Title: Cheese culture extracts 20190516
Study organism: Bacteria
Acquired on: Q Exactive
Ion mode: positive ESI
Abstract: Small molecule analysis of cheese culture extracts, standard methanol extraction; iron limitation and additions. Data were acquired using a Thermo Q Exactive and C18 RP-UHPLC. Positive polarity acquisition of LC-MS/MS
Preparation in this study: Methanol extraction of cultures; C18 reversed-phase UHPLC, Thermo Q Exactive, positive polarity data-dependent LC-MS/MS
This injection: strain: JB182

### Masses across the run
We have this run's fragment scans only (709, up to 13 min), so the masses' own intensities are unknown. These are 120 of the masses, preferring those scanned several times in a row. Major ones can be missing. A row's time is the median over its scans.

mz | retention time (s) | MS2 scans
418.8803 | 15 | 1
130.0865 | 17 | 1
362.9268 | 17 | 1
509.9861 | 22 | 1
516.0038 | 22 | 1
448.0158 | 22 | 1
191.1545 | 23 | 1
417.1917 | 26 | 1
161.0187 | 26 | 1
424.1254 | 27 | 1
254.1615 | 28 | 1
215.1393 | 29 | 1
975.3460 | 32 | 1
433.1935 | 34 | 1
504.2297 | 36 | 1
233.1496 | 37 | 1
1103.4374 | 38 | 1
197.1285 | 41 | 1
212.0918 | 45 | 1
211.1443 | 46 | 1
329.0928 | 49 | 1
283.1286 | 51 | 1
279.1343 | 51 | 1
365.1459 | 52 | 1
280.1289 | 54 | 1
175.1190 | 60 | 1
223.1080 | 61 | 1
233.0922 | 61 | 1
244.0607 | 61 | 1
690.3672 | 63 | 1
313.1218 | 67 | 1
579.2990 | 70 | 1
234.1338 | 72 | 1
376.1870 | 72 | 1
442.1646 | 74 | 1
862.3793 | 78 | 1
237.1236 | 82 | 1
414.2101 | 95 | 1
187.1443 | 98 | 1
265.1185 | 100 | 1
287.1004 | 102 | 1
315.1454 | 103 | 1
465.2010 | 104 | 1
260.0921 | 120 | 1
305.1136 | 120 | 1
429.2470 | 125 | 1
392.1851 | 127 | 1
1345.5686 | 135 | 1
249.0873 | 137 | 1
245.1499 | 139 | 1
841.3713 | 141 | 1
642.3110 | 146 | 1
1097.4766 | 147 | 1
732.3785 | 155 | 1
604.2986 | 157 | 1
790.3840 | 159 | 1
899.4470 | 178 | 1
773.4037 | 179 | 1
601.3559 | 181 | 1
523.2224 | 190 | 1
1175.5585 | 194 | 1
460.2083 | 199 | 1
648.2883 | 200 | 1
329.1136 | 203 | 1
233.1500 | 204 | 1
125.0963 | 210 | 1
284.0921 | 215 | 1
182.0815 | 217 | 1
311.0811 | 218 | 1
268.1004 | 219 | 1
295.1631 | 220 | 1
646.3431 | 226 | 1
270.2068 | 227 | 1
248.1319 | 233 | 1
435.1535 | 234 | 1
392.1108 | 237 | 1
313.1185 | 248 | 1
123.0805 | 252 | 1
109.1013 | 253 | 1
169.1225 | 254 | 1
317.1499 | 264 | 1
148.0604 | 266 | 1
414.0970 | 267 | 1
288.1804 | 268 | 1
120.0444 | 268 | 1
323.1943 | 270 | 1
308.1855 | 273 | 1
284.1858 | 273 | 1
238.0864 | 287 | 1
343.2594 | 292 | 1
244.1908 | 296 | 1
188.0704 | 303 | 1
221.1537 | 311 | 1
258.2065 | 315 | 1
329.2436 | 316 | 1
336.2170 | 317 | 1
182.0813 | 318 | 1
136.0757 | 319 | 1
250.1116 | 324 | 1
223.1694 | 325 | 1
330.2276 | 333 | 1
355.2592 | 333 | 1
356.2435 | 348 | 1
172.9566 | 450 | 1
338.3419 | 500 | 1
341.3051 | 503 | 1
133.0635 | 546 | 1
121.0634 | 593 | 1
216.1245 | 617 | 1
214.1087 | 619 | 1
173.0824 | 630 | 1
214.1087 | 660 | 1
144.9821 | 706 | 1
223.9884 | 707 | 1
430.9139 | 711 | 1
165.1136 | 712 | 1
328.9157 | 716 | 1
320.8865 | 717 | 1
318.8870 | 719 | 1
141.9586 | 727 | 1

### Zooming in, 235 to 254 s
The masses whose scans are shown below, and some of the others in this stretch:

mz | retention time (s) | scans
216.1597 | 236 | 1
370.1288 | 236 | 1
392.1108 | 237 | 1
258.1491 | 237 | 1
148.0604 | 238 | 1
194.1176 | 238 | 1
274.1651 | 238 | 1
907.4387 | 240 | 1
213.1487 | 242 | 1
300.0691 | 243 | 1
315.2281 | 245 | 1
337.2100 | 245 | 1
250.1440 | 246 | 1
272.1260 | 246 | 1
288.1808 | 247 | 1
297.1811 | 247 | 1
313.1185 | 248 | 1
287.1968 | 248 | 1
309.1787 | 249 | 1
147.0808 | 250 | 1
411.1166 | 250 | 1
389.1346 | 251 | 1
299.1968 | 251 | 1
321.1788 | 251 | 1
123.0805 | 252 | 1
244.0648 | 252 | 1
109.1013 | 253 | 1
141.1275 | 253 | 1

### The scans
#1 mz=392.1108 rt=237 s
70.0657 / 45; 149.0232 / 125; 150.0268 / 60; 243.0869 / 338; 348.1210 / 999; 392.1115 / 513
Ion C20H19NNaO6+, likely [M+Na]+ of C20H19NO6; structure open. This ion alone may not settle the call.
Peaks:
  70.0657: C4H8N+
  149.0232: C8H5O3+
  243.0869: C11H15O6+ (C9H4NNa lost)
  348.1210: C19H19NNaO4+ (CO2 lost)
  392.1115: C20H19NNaO6+ precursor

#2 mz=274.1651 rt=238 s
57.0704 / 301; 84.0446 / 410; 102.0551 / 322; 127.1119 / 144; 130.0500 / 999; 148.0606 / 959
[M+H]+ of Glu-C8:0 (C13H23NO5); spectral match. C(CC(=O)O)C(NC(=O)CCCCCCC)C(=O)O Isomers are not excluded.
Peaks:
  57.0704: C4H9+ (piece *CCCC)
  84.0446: C4H6NO+ (C9H18O4 lost)
  102.0551: C4H8NO2+ (C9H16O3 lost)
  127.1119: C8H15O+ (piece *C(=O)CCCCCCC)
  130.0500: C5H8NO3+ (C8H16O2 lost)
  148.0606: C5H10NO4+ (piece *NC(CCC(=O)O)C(=O)O)

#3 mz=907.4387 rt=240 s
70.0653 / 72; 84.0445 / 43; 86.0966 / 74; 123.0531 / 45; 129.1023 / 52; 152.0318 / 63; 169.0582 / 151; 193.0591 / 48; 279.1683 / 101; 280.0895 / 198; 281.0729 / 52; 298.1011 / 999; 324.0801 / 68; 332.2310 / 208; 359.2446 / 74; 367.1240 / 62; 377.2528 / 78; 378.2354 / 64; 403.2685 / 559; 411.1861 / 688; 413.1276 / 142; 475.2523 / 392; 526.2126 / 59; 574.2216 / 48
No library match. No formula scored well. Fragments with one fitting formula: 129.1023 C6H13N2O+, 86.0966 C5H12N+, 70.0653 C4H8N+.

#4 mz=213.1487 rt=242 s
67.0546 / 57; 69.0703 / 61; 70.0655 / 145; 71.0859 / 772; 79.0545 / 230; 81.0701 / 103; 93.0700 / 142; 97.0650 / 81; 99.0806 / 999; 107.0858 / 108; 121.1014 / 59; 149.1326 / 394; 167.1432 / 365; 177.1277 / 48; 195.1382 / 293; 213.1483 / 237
Precursor ion composition C12H21O3+; no structure assigned.
Peaks:
  67.0546: C5H7+ (C7H14O3 lost)
  69.0703: C5H9+ (C7H12O3 lost)
  71.0859: C5H11+ (C7H10O3 lost)
  79.0545: C6H7+ (C6H14O3 lost)
  81.0701: C6H9+ (C6H12O3 lost)
  93.0700: C7H9+ (C5H12O3 lost)
  97.0650: C6H9O+ (C6H12O2 lost)
  99.0806: C6H11O+ (C6H10O2 lost)
  107.0858: C8H11+ (C4H10O3 lost)
  121.1014: C9H13+ (C3H8O3 lost)
  149.1326: C11H17+ (CH2O2 + H2O lost)
  167.1432: C11H19O+ (CH2O2 lost)
  177.1277: C12H17O+ (2 H2O lost)
  195.1382: C12H19O2+ (H2O lost)
  213.1483: C12H21O3+ precursor

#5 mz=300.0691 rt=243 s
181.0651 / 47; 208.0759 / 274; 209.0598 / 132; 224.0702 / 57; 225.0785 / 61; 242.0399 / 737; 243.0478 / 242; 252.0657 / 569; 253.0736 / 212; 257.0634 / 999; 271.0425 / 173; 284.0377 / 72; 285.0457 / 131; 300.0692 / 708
Composition C16H14NO3S+; not identified further.
Peaks:
  181.0651: C13H9O+ (C3H5NO2S lost)
  208.0759: C14H10NO+ (C2H4O2S lost)
  209.0598: C14H9O2+ (C2H5NOS lost)
  224.0702: C14H10NO2+ (C2H4OS lost)
  242.0399: C14H10O2S+•
  243.0478: C14H11O2S+ (C2H3NO lost)
  252.0657: C15H10NO3+ (CH4S lost)
  253.0736: C15H11NO3+•
  257.0634: C15H13O2S+ (HNCO lost)
  271.0425: C15H11O3S+ (CH3N lost)
  284.0377: C15H10NO3S+ (CH4 lost)
  285.0457: C15H11NO3S+•
  300.0692: C16H14NO3S+ precursor

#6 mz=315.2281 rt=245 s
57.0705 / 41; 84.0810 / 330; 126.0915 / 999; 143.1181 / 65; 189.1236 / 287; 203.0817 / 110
Ion C16H31N2O4+, likely [M+H]+ of C16H30N2O4; structure open. Likely class: Carboxylic acids and derivatives.
Candidates for C16H30N2O4 [M+H]+, with the chance of each:
  CCCCCCCC(=O)NC(CCCCNC(C)=O)C(=O)O (in silico): 20%
  CCCCCCCC(=O)NCCCCC(NC(C)=O)C(=O)O (in silico): 4%
  not listed: 76%
Peaks:
  57.0705: C4H9+
  84.0810: C5H10N+
  126.0915: C7H12NO+ (C9H19NO3 lost)
  143.1181: C7H15N2O+ (C9H16O3 lost)
  189.1236: C8H17N2O3+ (C8H14O lost)

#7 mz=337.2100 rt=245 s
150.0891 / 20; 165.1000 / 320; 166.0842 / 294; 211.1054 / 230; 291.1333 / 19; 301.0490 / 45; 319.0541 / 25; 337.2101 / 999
Elutes with scan 6, and the two masses fit one molecule, C16H30N2O4, as [M+H]+ there and [M+Na]+ here. That would make the ion C16H30N2NaO4+.
Candidates for C16H30N2O4 [M+Na]+, with the chance of each:
  CCCCCCCC(=O)NC(CCCCNC(C)=O)C(=O)O (in silico): 21%
  not listed: 79%
Peaks:
  150.0891: C7H13NNaO+ (C9H17NO3 lost)
  165.1000: C7H14N2NaO+ (C9H16O3 lost)
  166.0842: C7H13NNaO2+ (C9H17NO2 lost)
  211.1054: C8H16N2NaO3+ (C8H14O lost)
  337.2101: C16H30N2NaO4+ precursor

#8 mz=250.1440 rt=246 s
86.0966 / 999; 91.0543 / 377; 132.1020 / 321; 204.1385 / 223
Composition C14H20NO3+; not identified further. Likely class: Carboxylic acids and derivatives.
Peaks:
  86.0966: C5H12N+ (C9H8O3 lost)
  91.0543: C7H7+ (C7H13NO3 lost)
  132.1020: C6H14NO2+ (C8H6O lost)
  204.1385: C13H18NO+ (CH2O2 lost)

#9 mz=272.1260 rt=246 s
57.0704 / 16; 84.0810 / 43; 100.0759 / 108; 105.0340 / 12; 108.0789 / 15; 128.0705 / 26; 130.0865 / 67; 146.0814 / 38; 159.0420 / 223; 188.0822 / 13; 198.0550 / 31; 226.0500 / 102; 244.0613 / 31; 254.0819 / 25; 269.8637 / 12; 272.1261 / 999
Ion C14H19NNaO3+, likely [M+Na]+ of C14H19NO3; structure open. Likely class: Carboxylic acids and derivatives. This ion alone may not settle the call.
Peaks:
  57.0704: C4H9+
  84.0810: C5H10N+ (C9H9NaO3 lost)
  100.0759: C5H10NO+ (C9H9NaO2 lost)
  105.0340: C7H5O+ (C7H14NNaO2 lost)
  108.0789: C5H11NNa+ (C9H8O3 lost)
  128.0705: C6H10NO2+ (C8H9NaO lost)
  130.0865: C6H12NO2+ (C8H7NaO lost)
  146.0814: C6H12NO3+ (C8H7Na lost)
  159.0420: C8H8NaO2+ (C6H11NO lost)
  272.1261: C14H19NNaO3+ precursor

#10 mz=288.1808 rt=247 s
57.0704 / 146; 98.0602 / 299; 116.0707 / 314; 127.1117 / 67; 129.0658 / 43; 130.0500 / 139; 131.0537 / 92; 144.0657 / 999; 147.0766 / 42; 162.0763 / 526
Ion C14H26NO5+, likely [M+H]+ of C14H25NO5; structure open. Likely class: Carboxylic acids and derivatives.
Peaks:
  57.0704: C4H9+
  98.0602: C5H8NO+ (C9H18O4 lost)
  116.0707: C5H10NO2+ (C9H16O3 lost)
  127.1117: C8H15O+ (C6H11NO4 lost)
  130.0500: C5H8NO3+ (C9H18O2 lost)
  144.0657: C6H10NO3+ (C8H16O2 lost)
  162.0763: C6H12NO4+ (C8H14O lost)

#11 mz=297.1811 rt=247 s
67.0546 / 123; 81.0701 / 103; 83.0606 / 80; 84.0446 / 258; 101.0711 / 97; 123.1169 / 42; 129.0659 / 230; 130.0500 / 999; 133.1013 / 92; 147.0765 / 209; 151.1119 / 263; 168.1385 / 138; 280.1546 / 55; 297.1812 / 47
Ion C15H25N2O4+, likely [M+H]+ of C15H24N2O4; structure open. Likely class: Carboxylic acids and derivatives.
Peaks:
  67.0546: C5H7+
  81.0701: C6H9+
  83.0606: C4H7N2+
  84.0446: C4H6NO+
  101.0711: C4H9N2O+ (C11H16O3 lost)
  123.1169: C9H15+ (C6H10N2O4 lost)
  129.0659: C5H9N2O2+ (C10H16O2 lost)
  130.0500: C5H8NO3+ (C10H17NO lost)
  133.1013: C10H13+ (C5H12N2O4 lost)
  147.0765: C5H11N2O3+ (C10H14O lost)
  151.1119: C10H15O+ (C5H10N2O3 lost)
  168.1385: C10H18NO+ (C5H7NO3 lost)
  280.1546: C15H22NO4+ (NH3 lost)
  297.1812: C15H25N2O4+ precursor

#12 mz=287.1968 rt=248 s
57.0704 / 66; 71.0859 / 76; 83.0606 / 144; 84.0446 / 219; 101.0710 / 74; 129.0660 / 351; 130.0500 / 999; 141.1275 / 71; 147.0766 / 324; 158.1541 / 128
Ion C14H27N2O4+, likely [M+H]+ of C14H26N2O4; structure open. Likely class: Carboxylic acids and derivatives.
Peaks:
  57.0704: C4H9+
  71.0859: C5H11+
  83.0606: C4H7N2+
  84.0446: C4H6NO+
  101.0710: C4H9N2O+ (C10H18O3 lost)
  129.0660: C5H9N2O2+ (C9H18O2 lost)
  130.0500: C5H8NO3+ (C9H19NO lost)
  141.1275: C9H17O+ (C5H10N2O3 lost)
  147.0766: C5H11N2O3+ (C9H16O lost)
  158.1541: C9H20NO+ (C5H7NO3 lost)

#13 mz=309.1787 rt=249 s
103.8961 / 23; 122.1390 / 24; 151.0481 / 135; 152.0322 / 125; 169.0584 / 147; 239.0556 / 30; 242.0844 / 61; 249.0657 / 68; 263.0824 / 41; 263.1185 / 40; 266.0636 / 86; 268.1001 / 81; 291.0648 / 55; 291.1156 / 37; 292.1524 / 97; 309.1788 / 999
Elutes with scan 12, and together they fit one molecule, C14H26N2O4, as [M+H]+ there and [M+Na]+ here. So this ion is probably C14H26N2NaO4+.

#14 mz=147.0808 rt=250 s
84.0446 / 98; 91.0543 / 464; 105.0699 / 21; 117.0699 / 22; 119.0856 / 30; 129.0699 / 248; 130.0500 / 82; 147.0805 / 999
Composition C10H11O+; not identified further.
Candidates, with the chance of each:
  4-phenylbutyric acid, O=C(O)CCCc1ccccc1 as [M+H-H2O]+: 27%
  1-Tetralone, O=C1CCCc2ccccc21 as [M+H]+: 13%
  not listed: 60%
Peaks:
  91.0543: C7H7+ (C3H4O lost)
  105.0699: C8H9+ (C2H2O lost)
  117.0699: C9H9+ (CH2O lost)
  119.0856: C9H11+ (CO lost)
  129.0699: C10H9+ (H2O lost)
  147.0805: C10H11O+ precursor

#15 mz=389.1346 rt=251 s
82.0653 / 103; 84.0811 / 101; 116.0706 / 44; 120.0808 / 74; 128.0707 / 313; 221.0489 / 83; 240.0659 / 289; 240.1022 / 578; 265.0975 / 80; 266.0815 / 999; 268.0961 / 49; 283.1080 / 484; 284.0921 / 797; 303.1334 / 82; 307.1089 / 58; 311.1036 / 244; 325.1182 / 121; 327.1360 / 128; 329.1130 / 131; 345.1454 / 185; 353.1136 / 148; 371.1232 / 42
Tentative composition C19H21N2O7+.
Peaks:
  82.0653: C5H8N+
  84.0811: C5H10N+
  116.0706: C5H10NO2+
  120.0808: C8H10N+
  128.0707: C6H10NO2+
  240.0659: C14H10NO3+ (C5H11NO4 lost)
  240.1022: C15H14NO2+ (C4H7NO5 lost)
  265.0975: C16H13N2O2+ (C3H8O5 lost)
  266.0815: C16H12NO3+ (C3H9NO4 lost)
  283.1080: C16H15N2O3+ (C3H6O4 lost)
  284.0921: C16H14NO4+ (C3H7NO3 lost)
  303.1334: C16H19N2O4+ (C3H2O3 lost)
  307.1089: C18H15N2O3+
  311.1036: C17H15N2O4+ (C2H6O3 lost)
  325.1182: C18H17N2O4+ (CH2O2 + H2O lost)
  329.1130: C17H17N2O5+ (C2H4O2 lost)
  345.1454: C18H21N2O5+ (CO2 lost)
  353.1136: C19H17N2O5+ (2 H2O lost)
  371.1232: C19H19N2O6+ (H2O lost)

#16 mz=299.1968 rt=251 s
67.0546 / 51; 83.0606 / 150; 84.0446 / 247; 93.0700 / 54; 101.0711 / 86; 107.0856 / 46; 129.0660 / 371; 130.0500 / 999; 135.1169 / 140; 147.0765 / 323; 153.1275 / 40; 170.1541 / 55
Composition C15H27N2O4+; not identified further. Likely class: Carboxylic acids and derivatives.
Peaks:
  67.0546: C5H7+
  83.0606: C4H7N2+
  84.0446: C4H6NO+
  93.0700: C7H9+
  101.0711: C4H9N2O+ (C11H18O3 lost)
  107.0856: C8H11+ (C7H16N2O4 lost)
  129.0660: C5H9N2O2+ (C10H18O2 lost)
  130.0500: C5H8NO3+ (C10H19NO lost)
  135.1169: C10H15+ (C5H12N2O4 lost)
  147.0765: C5H11N2O3+ (C10H16O lost)
  153.1275: C10H17O+ (C5H10N2O3 lost)
  170.1541: C10H20NO+ (C5H7NO3 lost)

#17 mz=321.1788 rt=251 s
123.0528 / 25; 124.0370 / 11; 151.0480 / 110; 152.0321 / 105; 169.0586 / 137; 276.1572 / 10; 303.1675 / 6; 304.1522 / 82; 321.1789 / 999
Ion C15H26N2NaO4+, likely [M+Na]+ of C15H26N2O4; structure open. Likely class: Carboxylic acids and derivatives.
Peaks:
  123.0528: C4H8N2NaO+ (C11H18O3 lost)
  124.0370: C4H7NNaO2+ (C11H19NO2 lost)
  151.0480: C5H8N2NaO2+ (C10H18O2 lost)
  152.0321: C5H7NNaO3+ (C10H19NO lost)
  169.0586: C5H10N2NaO3+ (C10H16O lost)
  276.1572: C14H23NNaO3+ (CH3NO lost)
  303.1675: C15H24N2NaO3+ (H2O lost)
  304.1522: C15H23NNaO4+ (NH3 lost)
  321.1789: C15H26N2NaO4+ precursor

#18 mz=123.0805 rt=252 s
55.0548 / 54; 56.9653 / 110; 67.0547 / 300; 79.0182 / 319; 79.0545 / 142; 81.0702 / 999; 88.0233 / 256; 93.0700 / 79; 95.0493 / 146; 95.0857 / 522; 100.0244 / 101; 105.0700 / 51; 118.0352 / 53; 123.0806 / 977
Composition C8H11O+; not identified further. May be an in-source fragment.
Peaks:
  55.0548: C4H7+ (C4H4O lost)
  67.0547: C5H7+ (C3H4O lost)
  79.0182: C5H3O+ (C3H8 lost)
  79.0545: C6H7+ (C2H4O lost)
  81.0702: C6H9+ (C2H2O lost)
  93.0700: C7H9+ (CH2O lost)
  95.0493: C6H7O+ (C2H4 lost)
  95.0857: C7H11+ (CO lost)
  105.0700: C8H9+ (H2O lost)
  123.0806: C8H11O+ precursor

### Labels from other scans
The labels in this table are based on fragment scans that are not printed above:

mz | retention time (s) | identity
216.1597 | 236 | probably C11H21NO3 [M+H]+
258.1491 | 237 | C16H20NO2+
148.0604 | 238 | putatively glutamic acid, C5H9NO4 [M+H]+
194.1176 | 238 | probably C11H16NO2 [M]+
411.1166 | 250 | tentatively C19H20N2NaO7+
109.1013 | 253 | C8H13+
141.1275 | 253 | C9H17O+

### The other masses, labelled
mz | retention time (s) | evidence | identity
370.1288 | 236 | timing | probably [M+H]+ of the molecule that gives 392.1108 (C20H19NO6)
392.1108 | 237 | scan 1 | probably C20H19NO6 [M+Na]+
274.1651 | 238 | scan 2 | putatively Glu-C8:0, C13H23NO5 [M+H]+
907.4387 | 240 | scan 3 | unknown
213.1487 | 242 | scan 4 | C12H21O3+
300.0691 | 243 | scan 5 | C16H14NO3S+
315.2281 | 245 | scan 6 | probably C16H30N2O4 [M+H]+
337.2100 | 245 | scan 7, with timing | probably [M+Na]+ of the molecule that gives 315.2281 (C16H30N2O4)
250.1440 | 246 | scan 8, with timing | probably [M+H]+ of the molecule that gives 272.1260 (C14H19NO3)
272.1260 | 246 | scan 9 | probably C14H19NO3 [M+Na]+
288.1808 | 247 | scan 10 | probably C14H25NO5 [M+H]+
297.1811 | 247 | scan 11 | probably C15H24N2O4 [M+H]+
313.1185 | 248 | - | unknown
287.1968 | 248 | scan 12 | probably C14H26N2O4 [M+H]+
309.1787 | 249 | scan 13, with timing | probably [M+Na]+ of the molecule that gives 287.1968 (C14H26N2O4)
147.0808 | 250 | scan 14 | C10H11O+
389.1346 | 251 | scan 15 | tentatively C19H21N2O7+
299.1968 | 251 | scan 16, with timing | probably [M+H]+ of the molecule that gives 321.1788 (C15H26N2O4)
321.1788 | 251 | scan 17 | probably C15H26N2O4 [M+Na]+
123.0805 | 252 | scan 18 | C8H11O+
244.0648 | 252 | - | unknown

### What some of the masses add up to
- At 237 s, 2 masses probably come from one molecule, C20H19NO6: 392.1108 [M+Na]+ and 370.1288 [M+H]+.
- At 245 s, 2 masses probably come from one molecule, C16H30N2O4: 315.2281 [M+H]+ and 337.2100 [M+Na]+.
- At 246 s, 2 masses probably come from one molecule, C14H19NO3: 272.1260 [M+Na]+ and 250.1440 [M+H]+.
- At 248 s, 2 masses probably come from one molecule, C14H26N2O4: 287.1968 [M+H]+ and 309.1787 [M+Na]+.
- At 251 s, 2 masses probably come from one molecule, C15H26N2O4: 321.1788 [M+Na]+ and 299.1968 [M+H]+.